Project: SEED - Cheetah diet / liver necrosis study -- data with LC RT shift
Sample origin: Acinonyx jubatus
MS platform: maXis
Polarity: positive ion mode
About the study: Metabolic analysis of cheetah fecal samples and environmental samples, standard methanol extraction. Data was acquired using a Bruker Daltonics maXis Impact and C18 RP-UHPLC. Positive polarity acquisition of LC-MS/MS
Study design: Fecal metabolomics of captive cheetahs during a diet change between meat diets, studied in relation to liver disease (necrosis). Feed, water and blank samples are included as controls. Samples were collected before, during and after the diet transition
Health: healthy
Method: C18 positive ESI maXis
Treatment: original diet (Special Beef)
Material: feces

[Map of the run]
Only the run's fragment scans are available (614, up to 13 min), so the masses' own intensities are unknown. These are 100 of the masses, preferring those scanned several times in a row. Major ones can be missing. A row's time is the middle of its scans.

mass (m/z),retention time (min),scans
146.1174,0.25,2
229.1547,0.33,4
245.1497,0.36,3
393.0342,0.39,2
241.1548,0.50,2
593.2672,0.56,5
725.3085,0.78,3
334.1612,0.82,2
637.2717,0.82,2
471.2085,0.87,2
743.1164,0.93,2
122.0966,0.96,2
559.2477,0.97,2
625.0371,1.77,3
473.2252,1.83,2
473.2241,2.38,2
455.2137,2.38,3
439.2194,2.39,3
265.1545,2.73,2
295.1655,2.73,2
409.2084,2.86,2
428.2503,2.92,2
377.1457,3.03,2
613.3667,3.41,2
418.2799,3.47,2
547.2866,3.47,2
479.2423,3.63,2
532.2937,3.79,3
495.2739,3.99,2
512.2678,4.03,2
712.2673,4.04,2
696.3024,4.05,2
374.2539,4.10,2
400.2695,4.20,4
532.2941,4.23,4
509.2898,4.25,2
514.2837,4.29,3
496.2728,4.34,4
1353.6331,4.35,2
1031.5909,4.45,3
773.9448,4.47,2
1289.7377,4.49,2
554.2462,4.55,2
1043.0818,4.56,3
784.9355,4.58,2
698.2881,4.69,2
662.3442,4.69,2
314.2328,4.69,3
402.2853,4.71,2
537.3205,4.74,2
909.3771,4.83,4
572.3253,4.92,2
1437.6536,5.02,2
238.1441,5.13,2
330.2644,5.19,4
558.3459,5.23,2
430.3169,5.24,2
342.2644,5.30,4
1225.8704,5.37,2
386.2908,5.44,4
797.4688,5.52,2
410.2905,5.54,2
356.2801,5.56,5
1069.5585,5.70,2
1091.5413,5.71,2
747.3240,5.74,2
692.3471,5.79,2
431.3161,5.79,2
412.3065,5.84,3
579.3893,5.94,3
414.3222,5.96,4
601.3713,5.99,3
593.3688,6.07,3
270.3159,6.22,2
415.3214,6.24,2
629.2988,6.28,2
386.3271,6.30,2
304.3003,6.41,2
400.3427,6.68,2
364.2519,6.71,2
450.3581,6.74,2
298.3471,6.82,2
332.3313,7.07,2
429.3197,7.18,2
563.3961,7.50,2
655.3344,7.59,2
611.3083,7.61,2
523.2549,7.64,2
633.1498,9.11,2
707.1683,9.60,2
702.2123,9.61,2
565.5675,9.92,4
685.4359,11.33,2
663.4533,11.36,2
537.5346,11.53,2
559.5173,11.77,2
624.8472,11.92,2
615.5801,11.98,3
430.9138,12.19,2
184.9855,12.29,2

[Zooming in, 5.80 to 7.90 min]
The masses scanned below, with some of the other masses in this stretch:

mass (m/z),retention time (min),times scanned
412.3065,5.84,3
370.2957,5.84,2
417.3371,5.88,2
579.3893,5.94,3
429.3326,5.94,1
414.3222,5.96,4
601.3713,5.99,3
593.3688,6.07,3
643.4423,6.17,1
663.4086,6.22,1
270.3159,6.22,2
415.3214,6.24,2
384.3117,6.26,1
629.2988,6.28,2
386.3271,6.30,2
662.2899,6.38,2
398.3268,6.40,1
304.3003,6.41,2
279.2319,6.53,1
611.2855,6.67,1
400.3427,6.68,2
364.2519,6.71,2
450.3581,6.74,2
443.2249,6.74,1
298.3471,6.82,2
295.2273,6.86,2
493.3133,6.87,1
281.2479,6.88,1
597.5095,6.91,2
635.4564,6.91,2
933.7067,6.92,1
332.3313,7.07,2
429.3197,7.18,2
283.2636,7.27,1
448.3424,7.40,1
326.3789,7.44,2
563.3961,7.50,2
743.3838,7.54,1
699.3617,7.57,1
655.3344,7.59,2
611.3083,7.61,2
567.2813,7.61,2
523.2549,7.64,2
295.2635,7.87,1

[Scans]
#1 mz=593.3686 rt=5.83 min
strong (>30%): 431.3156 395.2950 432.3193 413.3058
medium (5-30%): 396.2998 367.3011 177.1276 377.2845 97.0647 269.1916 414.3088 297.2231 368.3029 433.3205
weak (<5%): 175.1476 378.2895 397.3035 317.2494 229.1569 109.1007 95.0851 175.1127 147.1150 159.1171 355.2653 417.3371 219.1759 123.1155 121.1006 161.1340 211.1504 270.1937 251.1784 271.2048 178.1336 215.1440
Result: Likely formula C33H52O9 ([M+H]+, ion C33H53O9+). Class: Steroids and steroid derivatives.
Assigned peaks: 431.3156 C27H43O4+; 413.3058 C27H41O3+; 395.2950 C27H39O2+; 177.1276 C12H17O+; 175.1476 C13H19+; 97.0647 C6H9O+

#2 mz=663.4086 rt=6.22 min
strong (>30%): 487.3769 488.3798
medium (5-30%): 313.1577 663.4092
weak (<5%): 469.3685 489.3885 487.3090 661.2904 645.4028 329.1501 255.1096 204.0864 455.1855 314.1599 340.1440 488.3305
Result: Likely formula C35H60O10 ([M+Na]+, ion C35H60NaO10+). Class: Steroids and steroid derivatives.
Assigned peaks: 663.4092 C35H60NaO10+ precursor; 487.3769 C29H52NaO4+; 469.3685 C31H49O3+; 313.1577 C23H21O+

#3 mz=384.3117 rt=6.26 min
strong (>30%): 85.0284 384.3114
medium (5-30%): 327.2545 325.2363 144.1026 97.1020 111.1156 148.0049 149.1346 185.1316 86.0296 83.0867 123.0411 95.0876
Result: Level 3: CAR 15:1 | C22H41NO4 | [M+H]+.
Assigned peaks: 384.3114 C22H42NO4+ precursor; 185.1316 C14H17+; 144.1026 C7H14NO2+; 97.1020 C7H13+; 85.0284 C4H5O2+

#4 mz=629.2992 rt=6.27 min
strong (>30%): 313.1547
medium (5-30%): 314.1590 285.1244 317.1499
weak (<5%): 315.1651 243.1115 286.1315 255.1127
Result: Tentative composition C35H41N4O7+. Class: Tetrapyrroles and derivatives.
Assigned peaks: 317.1499 C17H21N2O4+; 313.1547 C18H21N2O3+; 285.1244 C16H17N2O3+

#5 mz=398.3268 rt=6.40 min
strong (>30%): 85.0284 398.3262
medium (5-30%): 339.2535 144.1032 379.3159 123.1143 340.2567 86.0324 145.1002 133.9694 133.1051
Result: Level 3: CAR 16:1 | C23H43NO4 | [M+H]+. Double-bond position and branching are not determined.
Assigned peaks: 398.3262 C23H44NO4+ precursor; 339.2535 C20H35O4+ (loss of C3H9N); 85.0284 C4H5O2+

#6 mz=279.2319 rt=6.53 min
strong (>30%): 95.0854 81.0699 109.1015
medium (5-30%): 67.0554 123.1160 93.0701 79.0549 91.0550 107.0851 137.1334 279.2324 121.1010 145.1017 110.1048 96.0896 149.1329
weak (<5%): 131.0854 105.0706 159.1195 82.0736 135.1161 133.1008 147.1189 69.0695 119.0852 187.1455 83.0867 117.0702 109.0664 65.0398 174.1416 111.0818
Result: Probably FA 18:3, C18H30O2, as [M+H]+.
Assigned peaks: 279.2324 C18H31O2+ precursor; 149.1329 C11H17+; 145.1017 C11H13+; 137.1334 C10H17+; 135.1161 C10H15+; 131.0854 C10H11+; 123.1160 C9H15+; 121.1010 C9H13+; 109.1015 C8H13+; 107.0851 C8H11+; 105.0706 C8H9+; 95.0854 C7H11+; 93.0701 C7H9+; 91.0550 C7H7+; 81.0699 C6H9+; 79.0549 C6H7+

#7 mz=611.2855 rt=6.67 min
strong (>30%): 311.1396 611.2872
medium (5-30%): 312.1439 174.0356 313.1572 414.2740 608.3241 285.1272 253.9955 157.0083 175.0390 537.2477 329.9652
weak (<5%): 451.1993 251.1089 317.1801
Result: Likely formula C35H38N4O6 ([M+H]+, ion C35H39N4O6+). Class: Tetrapyrroles and derivatives.
Assigned peaks: 611.2872 C35H39N4O6+ precursor; 313.1572 C21H19N3+•; 311.1396 C18H19N2O3+; 285.1272 C21H17O+

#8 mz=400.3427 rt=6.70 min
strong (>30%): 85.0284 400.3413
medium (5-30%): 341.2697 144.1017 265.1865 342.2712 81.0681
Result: acylcarnitine; CAR 16:0; C23H45NO4; [M+H]+. The spectrum gives chain length, not branching or attachment site.
Assigned peaks: 400.3413 C23H46NO4+ precursor; 341.2697 C20H37O4+ (loss of C3H9N); 144.1017 C7H14NO2+; 85.0284 C4H5O2+

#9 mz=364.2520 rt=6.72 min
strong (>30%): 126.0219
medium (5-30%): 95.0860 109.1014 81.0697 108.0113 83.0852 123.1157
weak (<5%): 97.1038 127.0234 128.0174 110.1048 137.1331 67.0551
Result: [M+H]+ of Tau-C16:0 (C18H37NO4S); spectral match. CCCCCCCCCCCCCCCC(=O)NCCS(=O)(=O)O Chain, branch and double-bond positions are not determined. Belongs to Fatty Acyls.
Assigned peaks: 128.0174 C5H6NOS+; 126.0219 C2H8NO3S+; 109.1014 C8H13+; 108.0113 C2H6NO2S+; 95.0860 C7H11+; 83.0852 C6H11+; 81.0697 C6H9+

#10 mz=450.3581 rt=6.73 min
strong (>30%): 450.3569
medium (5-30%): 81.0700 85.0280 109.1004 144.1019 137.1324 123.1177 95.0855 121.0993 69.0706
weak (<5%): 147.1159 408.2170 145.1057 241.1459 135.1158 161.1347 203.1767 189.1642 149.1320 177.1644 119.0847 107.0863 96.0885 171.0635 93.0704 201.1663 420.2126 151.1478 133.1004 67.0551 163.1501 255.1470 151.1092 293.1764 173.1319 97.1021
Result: Ion formula C27H48NO4+; adduct and structure open. Class: Prenol lipids.
Assigned peaks: 450.3569 C27H48NO4+ precursor; 241.1459 C16H19NO+•; 189.1642 C14H21+; 177.1644 C13H21+; 173.1319 C13H17+; 151.1478 C11H19+; 149.1320 C11H17+; 147.1159 C11H15+; 144.1019 C7H14NO2+; 137.1324 C10H17+; 133.1004 C10H13+; 123.1177 C9H15+; 119.0847 C9H11+; 109.1004 C8H13+; 107.0863 C8H11+; 97.1021 C7H13+; 95.0855 C7H11+; 93.0704 C7H9+; 85.0280 C4H5O2+; 81.0700 C6H9+; 69.0706 C5H9+; 67.0551 C5H7+

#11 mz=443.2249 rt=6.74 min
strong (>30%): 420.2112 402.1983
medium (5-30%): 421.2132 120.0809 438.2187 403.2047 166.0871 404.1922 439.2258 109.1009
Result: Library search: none. Formula: undetermined. Fragments with one fitting formula: 120.0809 C8H10N+, 109.1009 C8H13+. Often a marker: 120.0809 (phenylalanine immonium); isomers are possible.

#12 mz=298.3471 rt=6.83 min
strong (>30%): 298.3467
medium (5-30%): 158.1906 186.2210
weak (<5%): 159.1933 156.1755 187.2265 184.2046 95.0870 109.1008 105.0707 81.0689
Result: Ion formula C20H44N+; adduct and structure open. Class: Organonitrogen compounds.
Assigned peaks: 298.3467 C20H44N+ precursor; 186.2210 C12H28N+; 158.1906 C10H24N+; 156.1755 C10H22N+

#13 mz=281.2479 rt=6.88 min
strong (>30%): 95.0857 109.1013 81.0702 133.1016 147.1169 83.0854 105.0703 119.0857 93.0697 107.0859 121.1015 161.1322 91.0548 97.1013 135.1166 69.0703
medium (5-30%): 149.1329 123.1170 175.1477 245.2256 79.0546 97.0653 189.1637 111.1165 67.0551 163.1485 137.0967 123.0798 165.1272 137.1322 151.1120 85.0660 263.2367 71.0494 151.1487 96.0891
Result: Ion formula C18H33O2+; adduct and structure open. Class: Fatty Acyls.
Assigned peaks: 263.2367 C18H31O+ (loss of H2O); 245.2256 C18H29+ (loss of 2 H2O); 165.1272 C11H17O+; 163.1485 C12H19+; 151.1487 C11H19+; 151.1120 C10H15O+; 149.1329 C11H17+; 147.1169 C11H15+; 137.1322 C10H17+; 137.0967 C9H13O+; 135.1166 C10H15+; 133.1016 C10H13+; 123.1170 C9H15+; 123.0798 C8H11O+; 121.1015 C9H13+; 119.0857 C9H11+; 111.1165 C8H15+; 109.1013 C8H13+; 107.0859 C8H11+; 105.0703 C8H9+; 97.1013 C7H13+; 97.0653 C6H9O+; 95.0857 C7H11+; 93.0697 C7H9+; 91.0548 C7H7+; 83.0854 C6H11+; 81.0702 C6H9+; 79.0546 C6H7+; 71.0494 C4H7O+; 69.0703 C5H9+; 67.0551 C5H7+

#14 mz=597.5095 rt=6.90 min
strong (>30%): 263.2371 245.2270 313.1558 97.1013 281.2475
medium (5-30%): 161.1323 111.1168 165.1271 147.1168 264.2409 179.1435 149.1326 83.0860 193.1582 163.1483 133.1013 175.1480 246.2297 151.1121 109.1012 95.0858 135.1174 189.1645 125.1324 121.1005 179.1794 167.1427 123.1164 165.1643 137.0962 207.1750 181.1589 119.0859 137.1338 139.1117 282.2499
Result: Ion formula C36H69O6+; adduct and structure open. Class: Fatty Acyls.
Assigned peaks: 281.2475 C18H33O2+; 263.2371 C18H31O+; 245.2270 C18H29+; 207.1750 C14H23O+; 193.1582 C13H21O+; 189.1645 C14H21+; 181.1589 C12H21O+; 179.1794 C13H23+; 179.1435 C12H19O+; 175.1480 C13H19+; 167.1427 C11H19O+; 165.1643 C12H21+; 165.1271 C11H17O+; 163.1483 C12H19+; 161.1323 C12H17+; 151.1121 C10H15O+; 149.1326 C11H17+; 147.1168 C11H15+; 139.1117 C9H15O+; 137.0962 C9H13O+; 135.1174 C10H15+; 133.1013 C10H13+; 125.1324 C9H17+; 123.1164 C9H15+; 121.1005 C9H13+; 119.0859 C9H11+; 111.1168 C8H15+; 109.1012 C8H13+; 97.1013 C7H13+; 95.0858 C7H11+; 83.0860 C6H11+

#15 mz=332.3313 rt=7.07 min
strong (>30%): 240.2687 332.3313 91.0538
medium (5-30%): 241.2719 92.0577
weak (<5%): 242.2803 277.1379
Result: [M]+ of C23H42N: Benzyl-dimethyl-tetradecylammonium, CCCCCCCCCCCCCC[N+](C)(C)Cc1ccccc1, or an isomer much like it. Class: Benzene and substituted derivatives.
Assigned peaks: 332.3313 C23H42N+ precursor; 240.2687 C16H34N+ (loss of C7H8); 91.0538 C7H7+

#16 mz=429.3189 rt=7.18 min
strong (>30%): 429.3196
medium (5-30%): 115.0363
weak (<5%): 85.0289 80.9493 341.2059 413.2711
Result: Ion formula C22H46NaO6+; adduct and structure open.
Assigned peaks: 429.3196 C22H46NaO6+ precursor; 115.0363 C3H8NaO3+; 85.0289 C4H5O2+

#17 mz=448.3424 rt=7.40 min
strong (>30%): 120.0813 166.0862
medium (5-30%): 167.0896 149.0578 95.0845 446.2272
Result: Ion formula C27H46NO4+; adduct and structure open. Class: Carboxylic acids and derivatives.
Assigned peaks: 166.0862 C9H12NO2+; 120.0813 C8H10N+

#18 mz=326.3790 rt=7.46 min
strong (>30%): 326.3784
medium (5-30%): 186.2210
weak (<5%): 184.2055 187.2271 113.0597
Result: Ion formula C22H48N+; adduct and structure open. Class: Organonitrogen compounds.
Assigned peaks: 326.3784 C22H48N+ precursor; 186.2210 C12H28N+; 184.2055 C12H26N+

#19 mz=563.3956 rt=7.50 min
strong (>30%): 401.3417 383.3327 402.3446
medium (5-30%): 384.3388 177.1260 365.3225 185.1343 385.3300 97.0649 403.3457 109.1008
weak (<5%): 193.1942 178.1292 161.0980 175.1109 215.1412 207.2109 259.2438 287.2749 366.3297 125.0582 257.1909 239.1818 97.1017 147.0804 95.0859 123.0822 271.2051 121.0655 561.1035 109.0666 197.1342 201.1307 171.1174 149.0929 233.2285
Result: Likely formula C33H54O7 ([M+H]+, ion C33H55O7+).

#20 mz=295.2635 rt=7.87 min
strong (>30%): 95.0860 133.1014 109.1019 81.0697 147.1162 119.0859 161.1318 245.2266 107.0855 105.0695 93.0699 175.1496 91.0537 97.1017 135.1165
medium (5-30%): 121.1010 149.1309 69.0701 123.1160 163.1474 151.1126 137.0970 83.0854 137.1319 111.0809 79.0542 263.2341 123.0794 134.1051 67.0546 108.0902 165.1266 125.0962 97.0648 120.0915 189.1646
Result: Likely formula C19H34O2 ([M+H]+, ion C19H35O2+). Class: Fatty Acyls.
Assigned peaks: 245.2266 C18H29+; 165.1266 C11H17O+; 163.1474 C12H19+; 161.1318 C12H17+; 151.1126 C10H15O+; 147.1162 C11H15+; 137.1319 C10H17+; 137.0970 C9H13O+; 135.1165 C10H15+; 133.1014 C10H13+; 125.0962 C8H13O+; 123.1160 C9H15+; 121.1010 C9H13+; 119.0859 C9H11+; 111.0809 C7H11O+; 109.1019 C8H13+; 107.0855 C8H11+; 105.0695 C8H9+; 97.1017 C7H13+; 97.0648 C6H9O+; 95.0860 C7H11+; 93.0699 C7H9+; 91.0537 C7H7+; 83.0854 C6H11+; 81.0697 C6H9+; 79.0542 C6H7+; 69.0701 C5H9+; 67.0546 C5H7+

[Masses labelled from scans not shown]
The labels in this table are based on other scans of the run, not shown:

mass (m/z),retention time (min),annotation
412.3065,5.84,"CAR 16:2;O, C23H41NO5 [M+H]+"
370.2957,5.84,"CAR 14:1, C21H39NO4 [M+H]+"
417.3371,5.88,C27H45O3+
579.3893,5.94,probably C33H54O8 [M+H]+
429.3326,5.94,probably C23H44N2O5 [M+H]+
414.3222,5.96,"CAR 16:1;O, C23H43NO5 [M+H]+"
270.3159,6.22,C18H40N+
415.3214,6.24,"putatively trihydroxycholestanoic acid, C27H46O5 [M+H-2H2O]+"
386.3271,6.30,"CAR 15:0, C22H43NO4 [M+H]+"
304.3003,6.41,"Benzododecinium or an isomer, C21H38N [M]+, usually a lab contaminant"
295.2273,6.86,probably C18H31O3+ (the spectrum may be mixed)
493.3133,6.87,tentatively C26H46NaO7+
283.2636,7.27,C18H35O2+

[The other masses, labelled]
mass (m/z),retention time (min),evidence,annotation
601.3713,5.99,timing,probably [M+Na]+ of the molecule that gives 579.3893 (C33H54O8)
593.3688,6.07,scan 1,probably C33H52O9 [M+H]+
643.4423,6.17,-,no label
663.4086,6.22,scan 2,probably C35H60O10 [M+Na]+
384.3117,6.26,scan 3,"CAR 15:1, C22H41NO4 [M+H]+"
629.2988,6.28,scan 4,tentatively C35H41N4O7+
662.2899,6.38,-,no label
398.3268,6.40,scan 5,"CAR 16:1, C23H43NO4 [M+H]+"
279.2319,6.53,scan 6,"likely FA 18:3, C18H30O2 [M+H]+"
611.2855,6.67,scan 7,probably C35H38N4O6 [M+H]+
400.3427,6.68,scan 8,"CAR 16:0, C23H45NO4 [M+H]+"
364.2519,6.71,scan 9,"putatively Tau-C16:0 or an isomer, C18H37NO4S [M+H]+"
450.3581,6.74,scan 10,C27H48NO4+
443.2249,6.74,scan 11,no label
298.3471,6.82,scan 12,C20H44N+
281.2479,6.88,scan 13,C18H33O2+
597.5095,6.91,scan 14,C36H69O6+
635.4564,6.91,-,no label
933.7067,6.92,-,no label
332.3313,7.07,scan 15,"Benzyl-dimethyl-tetradecylammonium or an isomer, C23H42N [M]+, usually a lab contaminant"
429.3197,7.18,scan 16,C22H46NaO6+
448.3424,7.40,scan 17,C27H46NO4+
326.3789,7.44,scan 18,C22H48N+
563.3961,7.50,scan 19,probably C33H54O7 [M+H]+
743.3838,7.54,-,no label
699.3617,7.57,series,"probably an ethoxylated polymer, one of a series 44.026 Da apart in neutral mass"
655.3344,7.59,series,"probably an ethoxylated polymer, one of a series 44.026 Da apart in neutral mass"
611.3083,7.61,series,"probably an ethoxylated polymer, one of a series 44.026 Da apart in neutral mass"
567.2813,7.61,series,"probably an ethoxylated polymer, one of a series 44.026 Da apart in neutral mass"
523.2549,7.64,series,"probably an ethoxylated polymer, one of a series 44.026 Da apart in neutral mass"
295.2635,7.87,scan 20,probably C19H34O2 [M+H]+

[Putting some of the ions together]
- At 5.94 min, 2 masses probably come from one molecule, C33H54O8: 579.3893 [M+H]+ and 601.3713 [M+Na]+.